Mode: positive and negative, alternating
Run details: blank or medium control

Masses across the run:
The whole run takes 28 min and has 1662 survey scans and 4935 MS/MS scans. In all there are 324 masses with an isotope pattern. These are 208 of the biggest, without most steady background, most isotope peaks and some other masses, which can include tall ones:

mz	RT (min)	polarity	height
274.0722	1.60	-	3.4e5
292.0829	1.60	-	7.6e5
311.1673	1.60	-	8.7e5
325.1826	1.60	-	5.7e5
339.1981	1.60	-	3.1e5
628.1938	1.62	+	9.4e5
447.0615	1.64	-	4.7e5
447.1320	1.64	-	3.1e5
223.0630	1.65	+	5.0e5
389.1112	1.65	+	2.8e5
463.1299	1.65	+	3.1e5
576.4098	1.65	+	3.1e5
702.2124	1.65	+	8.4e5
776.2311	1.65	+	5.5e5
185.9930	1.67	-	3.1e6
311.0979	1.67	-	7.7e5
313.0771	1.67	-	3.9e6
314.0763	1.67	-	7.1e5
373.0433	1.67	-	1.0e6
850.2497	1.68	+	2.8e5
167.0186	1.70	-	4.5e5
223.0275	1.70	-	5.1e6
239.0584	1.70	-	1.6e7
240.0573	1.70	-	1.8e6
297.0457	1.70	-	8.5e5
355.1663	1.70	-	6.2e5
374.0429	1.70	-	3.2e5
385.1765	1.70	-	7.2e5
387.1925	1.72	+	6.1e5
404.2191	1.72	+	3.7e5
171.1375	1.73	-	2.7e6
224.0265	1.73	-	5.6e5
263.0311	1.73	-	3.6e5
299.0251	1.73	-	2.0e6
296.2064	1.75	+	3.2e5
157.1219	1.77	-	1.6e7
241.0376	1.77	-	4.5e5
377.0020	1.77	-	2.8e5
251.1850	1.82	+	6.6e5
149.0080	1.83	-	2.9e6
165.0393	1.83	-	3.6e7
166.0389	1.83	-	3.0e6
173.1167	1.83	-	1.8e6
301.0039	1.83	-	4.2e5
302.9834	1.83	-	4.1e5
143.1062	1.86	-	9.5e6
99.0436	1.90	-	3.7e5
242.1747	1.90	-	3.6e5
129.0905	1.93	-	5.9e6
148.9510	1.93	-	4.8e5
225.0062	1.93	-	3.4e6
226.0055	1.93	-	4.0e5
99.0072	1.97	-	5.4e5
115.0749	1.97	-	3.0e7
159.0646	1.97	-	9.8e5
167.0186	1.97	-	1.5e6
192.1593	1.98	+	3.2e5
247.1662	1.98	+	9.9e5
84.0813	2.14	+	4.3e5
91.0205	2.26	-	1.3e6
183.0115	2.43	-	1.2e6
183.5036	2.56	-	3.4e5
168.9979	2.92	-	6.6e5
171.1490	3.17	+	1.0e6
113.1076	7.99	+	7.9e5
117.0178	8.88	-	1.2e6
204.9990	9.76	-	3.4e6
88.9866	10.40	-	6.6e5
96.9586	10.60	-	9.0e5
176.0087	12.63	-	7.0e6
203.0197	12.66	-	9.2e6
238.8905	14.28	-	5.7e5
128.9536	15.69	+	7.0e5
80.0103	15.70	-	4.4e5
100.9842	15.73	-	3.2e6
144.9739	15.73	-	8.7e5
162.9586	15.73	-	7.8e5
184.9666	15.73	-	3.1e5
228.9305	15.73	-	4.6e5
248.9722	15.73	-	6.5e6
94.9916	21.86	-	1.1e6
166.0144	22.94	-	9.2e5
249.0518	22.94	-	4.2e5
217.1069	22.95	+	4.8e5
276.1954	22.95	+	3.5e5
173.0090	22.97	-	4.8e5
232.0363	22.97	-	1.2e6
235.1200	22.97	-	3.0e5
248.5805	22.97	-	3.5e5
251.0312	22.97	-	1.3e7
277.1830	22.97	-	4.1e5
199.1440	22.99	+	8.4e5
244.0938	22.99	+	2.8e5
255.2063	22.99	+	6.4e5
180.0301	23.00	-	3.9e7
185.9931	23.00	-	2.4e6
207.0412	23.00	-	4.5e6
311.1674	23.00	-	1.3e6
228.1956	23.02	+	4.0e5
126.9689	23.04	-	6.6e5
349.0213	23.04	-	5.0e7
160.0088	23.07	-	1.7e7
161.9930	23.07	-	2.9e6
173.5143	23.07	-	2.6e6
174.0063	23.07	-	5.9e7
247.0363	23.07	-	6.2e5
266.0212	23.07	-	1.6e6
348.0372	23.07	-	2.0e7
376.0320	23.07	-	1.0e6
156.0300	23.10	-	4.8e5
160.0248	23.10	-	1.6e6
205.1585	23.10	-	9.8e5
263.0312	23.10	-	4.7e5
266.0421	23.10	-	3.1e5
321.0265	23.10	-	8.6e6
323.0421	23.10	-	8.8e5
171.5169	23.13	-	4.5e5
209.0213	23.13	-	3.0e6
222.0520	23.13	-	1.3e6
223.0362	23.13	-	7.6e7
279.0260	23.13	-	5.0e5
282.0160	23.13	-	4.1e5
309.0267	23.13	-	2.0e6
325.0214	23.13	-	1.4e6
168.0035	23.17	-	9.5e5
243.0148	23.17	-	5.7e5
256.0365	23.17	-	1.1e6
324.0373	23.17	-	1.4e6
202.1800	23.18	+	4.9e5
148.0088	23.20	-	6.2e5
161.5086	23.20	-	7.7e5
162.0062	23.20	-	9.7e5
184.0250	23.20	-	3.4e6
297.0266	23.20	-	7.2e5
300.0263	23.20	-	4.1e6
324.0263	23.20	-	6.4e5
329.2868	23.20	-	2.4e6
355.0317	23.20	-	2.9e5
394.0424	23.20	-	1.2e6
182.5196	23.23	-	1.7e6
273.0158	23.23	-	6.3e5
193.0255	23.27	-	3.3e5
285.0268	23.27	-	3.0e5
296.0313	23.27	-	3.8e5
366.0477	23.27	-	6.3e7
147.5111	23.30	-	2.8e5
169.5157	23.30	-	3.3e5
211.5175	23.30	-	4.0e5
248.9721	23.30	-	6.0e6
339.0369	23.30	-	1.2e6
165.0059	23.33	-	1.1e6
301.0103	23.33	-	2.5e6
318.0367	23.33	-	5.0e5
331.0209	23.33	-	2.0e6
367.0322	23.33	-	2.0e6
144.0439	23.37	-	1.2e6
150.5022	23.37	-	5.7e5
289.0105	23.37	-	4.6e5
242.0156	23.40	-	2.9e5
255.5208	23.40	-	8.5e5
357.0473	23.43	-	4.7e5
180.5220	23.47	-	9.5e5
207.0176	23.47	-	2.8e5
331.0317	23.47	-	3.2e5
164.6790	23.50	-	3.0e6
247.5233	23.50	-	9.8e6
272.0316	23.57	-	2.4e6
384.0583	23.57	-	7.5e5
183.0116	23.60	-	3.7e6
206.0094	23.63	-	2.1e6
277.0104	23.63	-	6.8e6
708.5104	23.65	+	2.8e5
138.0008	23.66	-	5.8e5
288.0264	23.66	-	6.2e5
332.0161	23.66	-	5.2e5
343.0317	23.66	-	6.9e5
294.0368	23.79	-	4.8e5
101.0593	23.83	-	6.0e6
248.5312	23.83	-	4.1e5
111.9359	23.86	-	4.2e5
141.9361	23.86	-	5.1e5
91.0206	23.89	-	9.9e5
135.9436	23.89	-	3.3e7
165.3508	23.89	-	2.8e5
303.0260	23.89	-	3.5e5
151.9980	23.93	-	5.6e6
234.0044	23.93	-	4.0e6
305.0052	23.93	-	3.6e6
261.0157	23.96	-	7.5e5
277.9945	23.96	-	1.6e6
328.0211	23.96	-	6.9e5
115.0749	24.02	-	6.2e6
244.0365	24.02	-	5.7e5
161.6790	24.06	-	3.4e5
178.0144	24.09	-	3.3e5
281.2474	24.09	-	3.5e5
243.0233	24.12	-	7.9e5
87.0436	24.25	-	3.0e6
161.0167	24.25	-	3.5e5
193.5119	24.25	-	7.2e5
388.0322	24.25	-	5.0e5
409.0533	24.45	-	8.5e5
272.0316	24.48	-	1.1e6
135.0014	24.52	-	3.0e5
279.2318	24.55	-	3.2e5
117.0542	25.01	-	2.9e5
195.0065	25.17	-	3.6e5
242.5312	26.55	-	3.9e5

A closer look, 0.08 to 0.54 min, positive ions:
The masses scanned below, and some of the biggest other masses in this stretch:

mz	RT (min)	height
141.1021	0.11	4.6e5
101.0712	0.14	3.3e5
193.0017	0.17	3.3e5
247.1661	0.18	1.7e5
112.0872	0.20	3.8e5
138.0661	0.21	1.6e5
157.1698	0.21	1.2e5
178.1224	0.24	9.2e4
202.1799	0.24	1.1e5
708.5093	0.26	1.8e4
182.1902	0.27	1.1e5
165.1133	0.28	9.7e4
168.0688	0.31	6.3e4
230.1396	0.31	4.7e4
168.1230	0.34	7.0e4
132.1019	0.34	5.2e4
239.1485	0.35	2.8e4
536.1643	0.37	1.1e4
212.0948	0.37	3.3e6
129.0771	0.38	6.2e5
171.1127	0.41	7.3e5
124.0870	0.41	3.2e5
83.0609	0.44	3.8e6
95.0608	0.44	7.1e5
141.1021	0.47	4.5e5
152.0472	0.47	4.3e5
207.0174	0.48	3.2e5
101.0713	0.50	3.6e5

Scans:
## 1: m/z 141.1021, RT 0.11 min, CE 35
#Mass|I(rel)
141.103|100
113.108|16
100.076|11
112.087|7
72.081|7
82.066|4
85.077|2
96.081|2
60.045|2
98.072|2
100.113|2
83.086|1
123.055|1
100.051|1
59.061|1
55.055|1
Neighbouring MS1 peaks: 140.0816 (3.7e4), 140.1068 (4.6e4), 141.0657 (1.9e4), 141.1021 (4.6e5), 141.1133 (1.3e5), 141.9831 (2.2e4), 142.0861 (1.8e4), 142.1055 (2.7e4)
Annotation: The ion is C7H13N2O+.
Assigned peaks:
  60.045: C2H6NO+ (C5H7N lost)
  72.081: C4H10N+ (C3H3NO lost)
  82.066: C5H8N+ (C2H5NO lost)
  83.086: C6H11+ (CH2N2O lost)
  85.077: C4H9N2+ (C3H4O lost)
  96.081: C6H10N+ (CH3NO lost)
  100.076: C5H10NO+ (C2H3N lost)
  113.108: C6H13N2+ (CO lost)
  141.103: C7H13N2O+ precursor

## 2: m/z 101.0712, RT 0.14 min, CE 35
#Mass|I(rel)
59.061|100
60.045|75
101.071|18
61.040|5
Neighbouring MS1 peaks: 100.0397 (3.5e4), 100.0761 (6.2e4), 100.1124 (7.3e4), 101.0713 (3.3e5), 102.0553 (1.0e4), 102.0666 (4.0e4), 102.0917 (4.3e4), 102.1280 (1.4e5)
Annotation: The ion is C4H9N2O+.
Assigned peaks:
  59.061: C2H7N2+ (C2H2O lost)
  60.045: C2H6NO+ (C2H3N lost)
  101.071: C4H9N2O+ precursor

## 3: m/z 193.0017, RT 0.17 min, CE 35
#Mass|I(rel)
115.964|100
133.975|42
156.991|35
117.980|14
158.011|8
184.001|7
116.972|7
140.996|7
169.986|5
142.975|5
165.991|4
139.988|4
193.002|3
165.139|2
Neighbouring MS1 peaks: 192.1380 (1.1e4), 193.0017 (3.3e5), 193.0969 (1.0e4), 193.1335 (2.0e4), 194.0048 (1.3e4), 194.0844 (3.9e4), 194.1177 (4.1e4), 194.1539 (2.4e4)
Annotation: Likely inorganic or metal-containing ion.

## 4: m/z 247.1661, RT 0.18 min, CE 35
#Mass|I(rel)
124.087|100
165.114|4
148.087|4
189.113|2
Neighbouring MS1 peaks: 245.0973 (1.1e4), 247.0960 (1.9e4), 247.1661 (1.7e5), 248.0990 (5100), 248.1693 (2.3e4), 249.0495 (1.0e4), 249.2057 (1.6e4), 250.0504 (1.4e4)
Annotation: Tentative composition C12H19N6+. This scan alone may not settle the call.
Assigned peaks:
  124.087: C6H10N3+
  148.087: C8H10N3+ (C4H9N3 lost)
  165.114: C8H13N4+ (C4H6N2 lost)

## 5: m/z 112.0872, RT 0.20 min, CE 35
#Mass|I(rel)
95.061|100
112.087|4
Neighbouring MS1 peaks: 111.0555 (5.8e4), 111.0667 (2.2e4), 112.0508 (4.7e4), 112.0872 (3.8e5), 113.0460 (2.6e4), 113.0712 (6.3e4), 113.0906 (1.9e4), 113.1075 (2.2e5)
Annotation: Tentative composition C5H10N3+. This ion alone may not settle the call.
Assigned peaks:
  95.061: C5H7N2+ (NH3 lost)
  112.087: C5H10N3+ precursor

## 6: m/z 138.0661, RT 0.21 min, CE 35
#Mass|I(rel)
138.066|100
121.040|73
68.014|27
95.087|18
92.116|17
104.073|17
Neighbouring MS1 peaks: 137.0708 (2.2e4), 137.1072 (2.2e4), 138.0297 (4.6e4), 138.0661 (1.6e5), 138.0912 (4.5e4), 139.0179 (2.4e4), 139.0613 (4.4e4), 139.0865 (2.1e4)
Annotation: The ion is C6H8N3O+.
Assigned peaks:
  68.014: C3H2NO+ (C3H6N2 lost)
  121.040: C6H5N2O+ (NH3 lost)
  138.066: C6H8N3O+ precursor
Chance of each structure for C6H7N3O [M+H]+:
  isoniazid, NNC(=O)c1ccncc1: 0.32
  Nicotinic acid hydrazide, NNC(=O)c1cccnc1: 0.05
  none of these: 0.63

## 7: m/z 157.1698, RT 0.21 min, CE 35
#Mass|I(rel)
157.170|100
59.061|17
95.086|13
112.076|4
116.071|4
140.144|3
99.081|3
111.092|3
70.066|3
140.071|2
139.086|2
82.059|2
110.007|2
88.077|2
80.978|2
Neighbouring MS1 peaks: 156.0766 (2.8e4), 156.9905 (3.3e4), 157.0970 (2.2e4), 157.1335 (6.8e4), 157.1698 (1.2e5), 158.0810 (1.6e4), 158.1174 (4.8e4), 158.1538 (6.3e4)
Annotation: The ion is C9H21N2+. This scan alone may not settle the call. The spectrum may be mixed.

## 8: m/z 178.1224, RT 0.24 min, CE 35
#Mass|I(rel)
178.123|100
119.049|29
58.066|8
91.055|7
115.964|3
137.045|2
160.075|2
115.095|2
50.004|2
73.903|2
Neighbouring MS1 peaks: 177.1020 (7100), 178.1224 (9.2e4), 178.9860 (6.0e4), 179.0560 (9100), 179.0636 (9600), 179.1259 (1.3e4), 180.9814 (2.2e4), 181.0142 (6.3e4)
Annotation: The ion is C11H16NO+.
Assigned peaks:
  50.004: C3N+
  58.066: C3H8N+
  91.055: C7H7+ (C4H9NO lost)
  119.049: C8H7O+ (C3H9N lost)
  178.123: C11H16NO+ precursor
Chance of each structure for C11H16NO [M]+:
  (3-formylphenyl)methyl-trimethylazanium, C[N+](C)(C)Cc1cccc(C=O)c1: 0.17
  (2-formylphenyl)methyl-trimethylazanium, C[N+](C)(C)Cc1ccccc1C=O: 0.17
  trimethyl(phenacyl)azanium, C[N+](C)(C)CC(=O)c1ccccc1: 0.16
  (4-formylphenyl)methyl-trimethylazanium, C[N+](C)(C)Cc1ccc(C=O)cc1: 0.04
  none of these: 0.46

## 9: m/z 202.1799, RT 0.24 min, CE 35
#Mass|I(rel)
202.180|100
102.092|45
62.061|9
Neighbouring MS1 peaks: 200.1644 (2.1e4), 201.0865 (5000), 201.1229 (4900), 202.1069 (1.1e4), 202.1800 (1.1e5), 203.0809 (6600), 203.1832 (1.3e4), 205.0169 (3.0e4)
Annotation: Likely 4-Hydroxy-1-(2-hydroxyethyl)-2,2,6,6-tetramethylpiperidine, CC1(C)CC(O)CC(C)(C)N1CCO or a close isomer (C11H23NO2, [M+H]+).
Assigned peaks:
  62.061: C2H8NO+
  102.092: C5H12NO+
  202.180: C11H24NO2+ precursor
Chance of each structure for C11H23NO2 [M+H]+:
  4-Hydroxy-1-(2-hydroxyethyl)-2,2,6,6-tetramethylpiperidine, CC1(C)CC(O)CC(C)(C)N1CCO: 0.28
  none of these: 0.72

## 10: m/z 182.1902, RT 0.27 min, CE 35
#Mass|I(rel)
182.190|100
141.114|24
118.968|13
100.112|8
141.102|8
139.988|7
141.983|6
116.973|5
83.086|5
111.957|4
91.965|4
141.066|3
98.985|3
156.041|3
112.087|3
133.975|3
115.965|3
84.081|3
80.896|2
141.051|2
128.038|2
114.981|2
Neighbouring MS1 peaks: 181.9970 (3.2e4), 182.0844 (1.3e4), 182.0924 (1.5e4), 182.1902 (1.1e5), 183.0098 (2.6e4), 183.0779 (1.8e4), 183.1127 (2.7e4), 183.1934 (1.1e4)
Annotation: Tentative composition C12H24N+.

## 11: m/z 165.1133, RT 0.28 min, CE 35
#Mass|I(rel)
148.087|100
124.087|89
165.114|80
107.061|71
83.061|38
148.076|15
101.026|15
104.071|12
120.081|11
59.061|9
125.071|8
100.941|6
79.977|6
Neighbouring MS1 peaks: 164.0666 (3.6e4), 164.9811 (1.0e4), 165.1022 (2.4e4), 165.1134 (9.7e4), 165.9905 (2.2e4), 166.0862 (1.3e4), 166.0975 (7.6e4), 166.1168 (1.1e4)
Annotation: The ion is C8H13N4+.
Assigned peaks:
  59.061: C2H7N2+
  83.061: C4H7N2+ (C4H6N2 lost)
  107.061: C6H7N2+ (C2H6N2 lost)
  124.087: C6H10N3+ (C2H3N lost)
  148.087: C8H10N3+ (NH3 lost)
  165.114: C8H13N4+ precursor

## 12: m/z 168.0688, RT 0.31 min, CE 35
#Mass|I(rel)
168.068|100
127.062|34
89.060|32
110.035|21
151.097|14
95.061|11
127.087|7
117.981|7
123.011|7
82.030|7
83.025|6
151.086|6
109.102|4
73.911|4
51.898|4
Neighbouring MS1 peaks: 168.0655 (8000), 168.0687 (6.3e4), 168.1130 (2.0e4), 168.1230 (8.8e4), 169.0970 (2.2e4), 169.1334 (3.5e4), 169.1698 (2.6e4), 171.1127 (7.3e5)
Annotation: The ion is C5H14NO3S+. May be an in-source fragment. The spectrum may be mixed.

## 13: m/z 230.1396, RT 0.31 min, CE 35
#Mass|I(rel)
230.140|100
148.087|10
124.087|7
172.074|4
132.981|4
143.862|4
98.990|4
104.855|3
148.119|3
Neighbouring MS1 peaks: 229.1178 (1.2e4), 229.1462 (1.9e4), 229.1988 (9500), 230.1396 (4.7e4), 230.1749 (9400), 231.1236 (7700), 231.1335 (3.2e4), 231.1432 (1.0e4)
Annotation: Tentative composition C12H16N5+. This ion alone may not settle the call.
Assigned peaks:
  124.087: C6H10N3+
  148.087: C8H10N3+ (C4H6N2 lost)
  230.140: C12H16N5+ precursor

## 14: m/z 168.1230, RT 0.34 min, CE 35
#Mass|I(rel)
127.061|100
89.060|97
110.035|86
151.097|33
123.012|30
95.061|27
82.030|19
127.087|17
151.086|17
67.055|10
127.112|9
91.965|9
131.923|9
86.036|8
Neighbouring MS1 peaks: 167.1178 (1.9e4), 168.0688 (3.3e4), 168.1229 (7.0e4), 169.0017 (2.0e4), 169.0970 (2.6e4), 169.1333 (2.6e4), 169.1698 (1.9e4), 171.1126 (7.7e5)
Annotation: The ion is C6H18NO4+. The spectrum may be mixed.

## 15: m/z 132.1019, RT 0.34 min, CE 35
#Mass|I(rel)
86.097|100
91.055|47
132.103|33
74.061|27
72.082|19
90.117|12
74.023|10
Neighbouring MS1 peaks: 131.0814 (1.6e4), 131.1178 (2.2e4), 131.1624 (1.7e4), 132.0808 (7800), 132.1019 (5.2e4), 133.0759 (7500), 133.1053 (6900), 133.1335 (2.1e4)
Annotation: The ion is C6H14NO2+. Likely class: Carboxylic acids and derivatives.
Assigned peaks:
  72.082: C4H10N+ (C2H4O2 lost)
  74.023: C2H4NO2+ (C4H10 lost)
  74.061: C3H8NO+ (C3H6O lost)
  86.097: C5H12N+ (CH2O2 lost)
  132.103: C6H14NO2+ precursor
Chance of each structure for C6H13NO2 [M+H]+:
  Leucine, CC(C)CC(N)C(=O)O: 0.26
  Isoleucine, CCC(C)C(N)C(=O)O: 0.05
  none of these: 0.69

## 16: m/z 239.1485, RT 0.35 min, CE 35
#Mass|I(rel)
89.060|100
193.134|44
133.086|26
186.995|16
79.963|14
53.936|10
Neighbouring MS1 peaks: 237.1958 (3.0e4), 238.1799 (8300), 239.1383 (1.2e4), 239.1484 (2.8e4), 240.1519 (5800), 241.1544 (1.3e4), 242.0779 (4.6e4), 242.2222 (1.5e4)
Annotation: [M+H]+ of C10H22O6, probably pentaethylene glycol, OCCOCCOCCOCCOCCO.
Assigned peaks:
  89.060: C4H9O2+ (piece *CCOCCO)
  133.086: C6H13O3+ (piece *CCOCCOCCO)
Chance of each structure for C10H22O6 [M+H]+:
  pentaethylene glycol, OCCOCCOCCOCCOCCO: 0.71
  none of these: 0.29

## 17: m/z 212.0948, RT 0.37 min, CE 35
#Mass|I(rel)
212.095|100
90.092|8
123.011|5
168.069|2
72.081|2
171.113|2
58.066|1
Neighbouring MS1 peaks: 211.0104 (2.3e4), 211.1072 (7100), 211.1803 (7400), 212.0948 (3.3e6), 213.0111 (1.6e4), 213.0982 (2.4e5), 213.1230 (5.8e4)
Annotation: The ion is C7H18NO4S+. Likely class: Organic sulfonic acids and derivatives.
Assigned peaks:
  58.066: C3H8N+
  72.081: C4H10N+
  90.092: C4H12NO+
  123.011: C3H7O3S+ (C4H11NO lost)
  168.069: C5H14NO3S+ (C2H4O lost)
  212.095: C7H18NO4S+ precursor

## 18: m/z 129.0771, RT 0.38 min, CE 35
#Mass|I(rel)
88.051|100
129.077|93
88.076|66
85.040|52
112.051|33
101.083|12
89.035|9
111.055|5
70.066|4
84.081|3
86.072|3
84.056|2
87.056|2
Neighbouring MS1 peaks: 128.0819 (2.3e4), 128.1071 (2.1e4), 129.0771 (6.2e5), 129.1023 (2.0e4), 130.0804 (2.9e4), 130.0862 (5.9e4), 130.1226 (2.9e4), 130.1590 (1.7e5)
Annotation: The ion is C4H9N4O+.
Assigned peaks:
  85.040: C3H5N2O+ (CH4N2 lost)
  112.051: C4H6N3O+ (NH3 lost)
  129.077: C4H9N4O+ precursor

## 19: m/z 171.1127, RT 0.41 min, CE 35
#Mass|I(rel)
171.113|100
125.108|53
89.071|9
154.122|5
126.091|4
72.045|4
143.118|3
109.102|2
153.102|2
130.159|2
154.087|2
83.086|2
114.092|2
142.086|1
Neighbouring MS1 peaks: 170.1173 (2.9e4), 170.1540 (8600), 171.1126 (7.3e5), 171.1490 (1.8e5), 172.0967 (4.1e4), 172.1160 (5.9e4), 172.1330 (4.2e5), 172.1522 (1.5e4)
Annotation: The ion is C8H15N2O2+.
Assigned peaks:
  72.045: C3H6NO+ (C5H9NO lost)
  89.071: C3H9N2O+ (C5H6O lost)
  125.108: C7H13N2+ (CH2O2 lost)
  126.091: C7H12NO+ (CH3NO lost)
  143.118: C7H15N2O+ (CO lost)
  171.113: C8H15N2O2+ precursor
Chance of each structure for C8H14N2O2 [M+H]+:
  2-methyl-5-propan-2-yl-2,5-dihydropyrazine-3,6-diol, CC1N=C(O)C(C(C)C)N=C1O: 0.08
  1,5-diazecane-2,6-dione, O=C1CCCCNC(=O)CCN1: 0.05
  none of these: 0.87

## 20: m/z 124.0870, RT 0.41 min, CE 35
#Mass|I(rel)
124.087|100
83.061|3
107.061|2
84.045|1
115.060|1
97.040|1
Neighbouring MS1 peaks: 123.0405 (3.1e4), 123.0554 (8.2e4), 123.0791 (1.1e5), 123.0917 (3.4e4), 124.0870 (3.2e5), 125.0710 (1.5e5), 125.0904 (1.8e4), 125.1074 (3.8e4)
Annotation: The ion is C6H10N3+.
Assigned peaks:
  83.061: C4H7N2+ (C2H3N lost)
  107.061: C6H7N2+ (NH3 lost)
  124.087: C6H10N3+ precursor

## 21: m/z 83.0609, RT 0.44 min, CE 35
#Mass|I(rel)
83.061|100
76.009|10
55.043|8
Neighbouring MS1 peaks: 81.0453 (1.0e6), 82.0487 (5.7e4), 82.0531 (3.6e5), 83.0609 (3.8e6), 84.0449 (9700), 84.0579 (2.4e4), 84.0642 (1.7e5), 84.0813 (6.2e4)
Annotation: The ion is C4H7N2+. May be an in-source fragment.

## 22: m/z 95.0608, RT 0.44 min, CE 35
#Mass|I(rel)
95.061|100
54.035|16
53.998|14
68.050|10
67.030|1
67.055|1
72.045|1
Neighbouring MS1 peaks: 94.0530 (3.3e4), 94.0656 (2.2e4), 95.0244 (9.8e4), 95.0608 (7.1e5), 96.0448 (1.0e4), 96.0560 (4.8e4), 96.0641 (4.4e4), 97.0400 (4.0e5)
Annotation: The ion is C5H7N2+.
Assigned peaks:
  54.035: C3H4N+ (C2H3N lost)
  67.030: C3H3N2+ (C2H4 lost)
  68.050: C4H6N+ (HCN lost)
  95.061: C5H7N2+ precursor

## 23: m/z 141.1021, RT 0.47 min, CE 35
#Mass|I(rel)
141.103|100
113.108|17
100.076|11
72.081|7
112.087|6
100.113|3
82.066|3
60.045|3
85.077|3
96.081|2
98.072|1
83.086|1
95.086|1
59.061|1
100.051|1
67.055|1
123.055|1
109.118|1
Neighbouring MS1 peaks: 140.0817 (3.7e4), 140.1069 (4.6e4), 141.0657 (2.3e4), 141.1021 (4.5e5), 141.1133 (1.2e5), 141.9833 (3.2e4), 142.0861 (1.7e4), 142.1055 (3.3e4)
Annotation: The ion is C7H13N2O+.
Assigned peaks:
  60.045: C2H6NO+ (C5H7N lost)
  72.081: C4H10N+ (C3H3NO lost)
  82.066: C5H8N+ (C2H5NO lost)
  83.086: C6H11+ (CH2N2O lost)
  85.077: C4H9N2+ (C3H4O lost)
  96.081: C6H10N+ (CH3NO lost)
  100.076: C5H10NO+ (C2H3N lost)
  113.108: C6H13N2+ (CO lost)
  141.103: C7H13N2O+ precursor

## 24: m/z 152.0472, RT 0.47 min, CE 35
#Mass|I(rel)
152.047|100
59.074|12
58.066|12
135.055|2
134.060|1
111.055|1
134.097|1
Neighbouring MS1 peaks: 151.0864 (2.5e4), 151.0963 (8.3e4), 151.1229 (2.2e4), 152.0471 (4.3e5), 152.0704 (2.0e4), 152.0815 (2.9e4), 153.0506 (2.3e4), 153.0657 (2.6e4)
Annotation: The ion is C6H11KNO+. This ion alone may not settle the call.
Assigned peaks:
  58.066: C3H8N+ (C3H3KO lost)
  152.047: C6H11KNO+ precursor

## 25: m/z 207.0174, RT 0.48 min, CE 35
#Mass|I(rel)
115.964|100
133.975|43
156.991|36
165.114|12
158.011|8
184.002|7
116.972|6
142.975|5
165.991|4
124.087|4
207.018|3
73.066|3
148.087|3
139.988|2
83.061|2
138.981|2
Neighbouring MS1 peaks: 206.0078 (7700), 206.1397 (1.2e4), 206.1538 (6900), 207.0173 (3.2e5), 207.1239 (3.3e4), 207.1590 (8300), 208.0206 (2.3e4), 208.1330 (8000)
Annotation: Likely inorganic or metal-containing ion.

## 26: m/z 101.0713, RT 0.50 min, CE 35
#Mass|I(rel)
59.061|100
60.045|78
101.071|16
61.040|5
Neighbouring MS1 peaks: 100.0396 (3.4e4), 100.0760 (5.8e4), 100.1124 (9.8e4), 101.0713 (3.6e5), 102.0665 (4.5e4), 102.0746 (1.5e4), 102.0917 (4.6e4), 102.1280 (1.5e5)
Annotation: The ion is C4H9N2O+.
Assigned peaks:
  59.061: C2H7N2+ (C2H2O lost)
  60.045: C2H6NO+ (C2H3N lost)
  101.071: C4H9N2O+ precursor

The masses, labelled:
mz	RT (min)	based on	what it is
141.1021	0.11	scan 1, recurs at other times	C7H13N2O+ (perhaps background, or a peak's tail)
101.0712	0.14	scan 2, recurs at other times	C4H9N2O+ (perhaps background, or a peak's tail)
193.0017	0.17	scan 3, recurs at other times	probably an inorganic or metal-containing ion (perhaps background, or a peak's tail)
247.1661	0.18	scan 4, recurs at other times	tentatively C12H19N6+ (perhaps background, or a peak's tail)
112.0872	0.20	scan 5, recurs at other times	tentatively C5H10N3+ (perhaps background, or a peak's tail)
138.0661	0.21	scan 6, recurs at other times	C6H8N3O+ (perhaps background, or a peak's tail)
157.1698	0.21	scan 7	probably C9H21N2+ (the spectrum may be mixed)
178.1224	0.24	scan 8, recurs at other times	C11H16NO+ (perhaps background, or a peak's tail)
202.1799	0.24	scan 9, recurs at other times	likely 4-Hydroxy-1-(2-hydroxyethyl)-2,2,6,6-tetramethylpiperidine or an isomer, C11H23NO2 [M+H]+, usually a lab contaminant (perhaps background, or a peak's tail)
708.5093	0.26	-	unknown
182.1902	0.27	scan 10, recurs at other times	tentatively C12H24N+ (perhaps background, or a peak's tail)
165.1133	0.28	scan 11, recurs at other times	C8H13N4+ (perhaps background, or a peak's tail)
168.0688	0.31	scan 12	probably C5H14NO3S+ (the spectrum may be mixed)
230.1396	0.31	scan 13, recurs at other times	tentatively C12H16N5+ (perhaps background, or a peak's tail)
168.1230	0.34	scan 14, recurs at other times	probably C6H18NO4+ (the spectrum may be mixed) (perhaps background, or a peak's tail)
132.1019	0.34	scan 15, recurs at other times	C6H14NO2+ (perhaps background, or a peak's tail)
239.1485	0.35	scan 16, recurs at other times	likely pentaethylene glycol, C10H22O6 [M+H]+, usually a lab contaminant (perhaps background, or a peak's tail)
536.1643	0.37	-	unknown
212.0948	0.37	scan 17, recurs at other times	C7H18NO4S+ (perhaps background, or a peak's tail)
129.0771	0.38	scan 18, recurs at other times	C4H9N4O+ (perhaps background, or a peak's tail)
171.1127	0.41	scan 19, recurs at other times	C8H15N2O2+ (perhaps background, or a peak's tail)
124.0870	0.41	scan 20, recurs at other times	C6H10N3+ (perhaps background, or a peak's tail)
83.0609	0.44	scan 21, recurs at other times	probably C4H7N2+ (perhaps background, or a peak's tail)
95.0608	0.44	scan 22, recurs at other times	C5H7N2+ (perhaps background, or a peak's tail)
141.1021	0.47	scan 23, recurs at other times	C7H13N2O+ (perhaps background, or a peak's tail)
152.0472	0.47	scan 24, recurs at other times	probably C6H11KNO+ (perhaps background, or a peak's tail)
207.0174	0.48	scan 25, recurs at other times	probably an inorganic or metal-containing ion (perhaps background, or a peak's tail)
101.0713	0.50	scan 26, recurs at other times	C4H9N2O+ (perhaps background, or a peak's tail)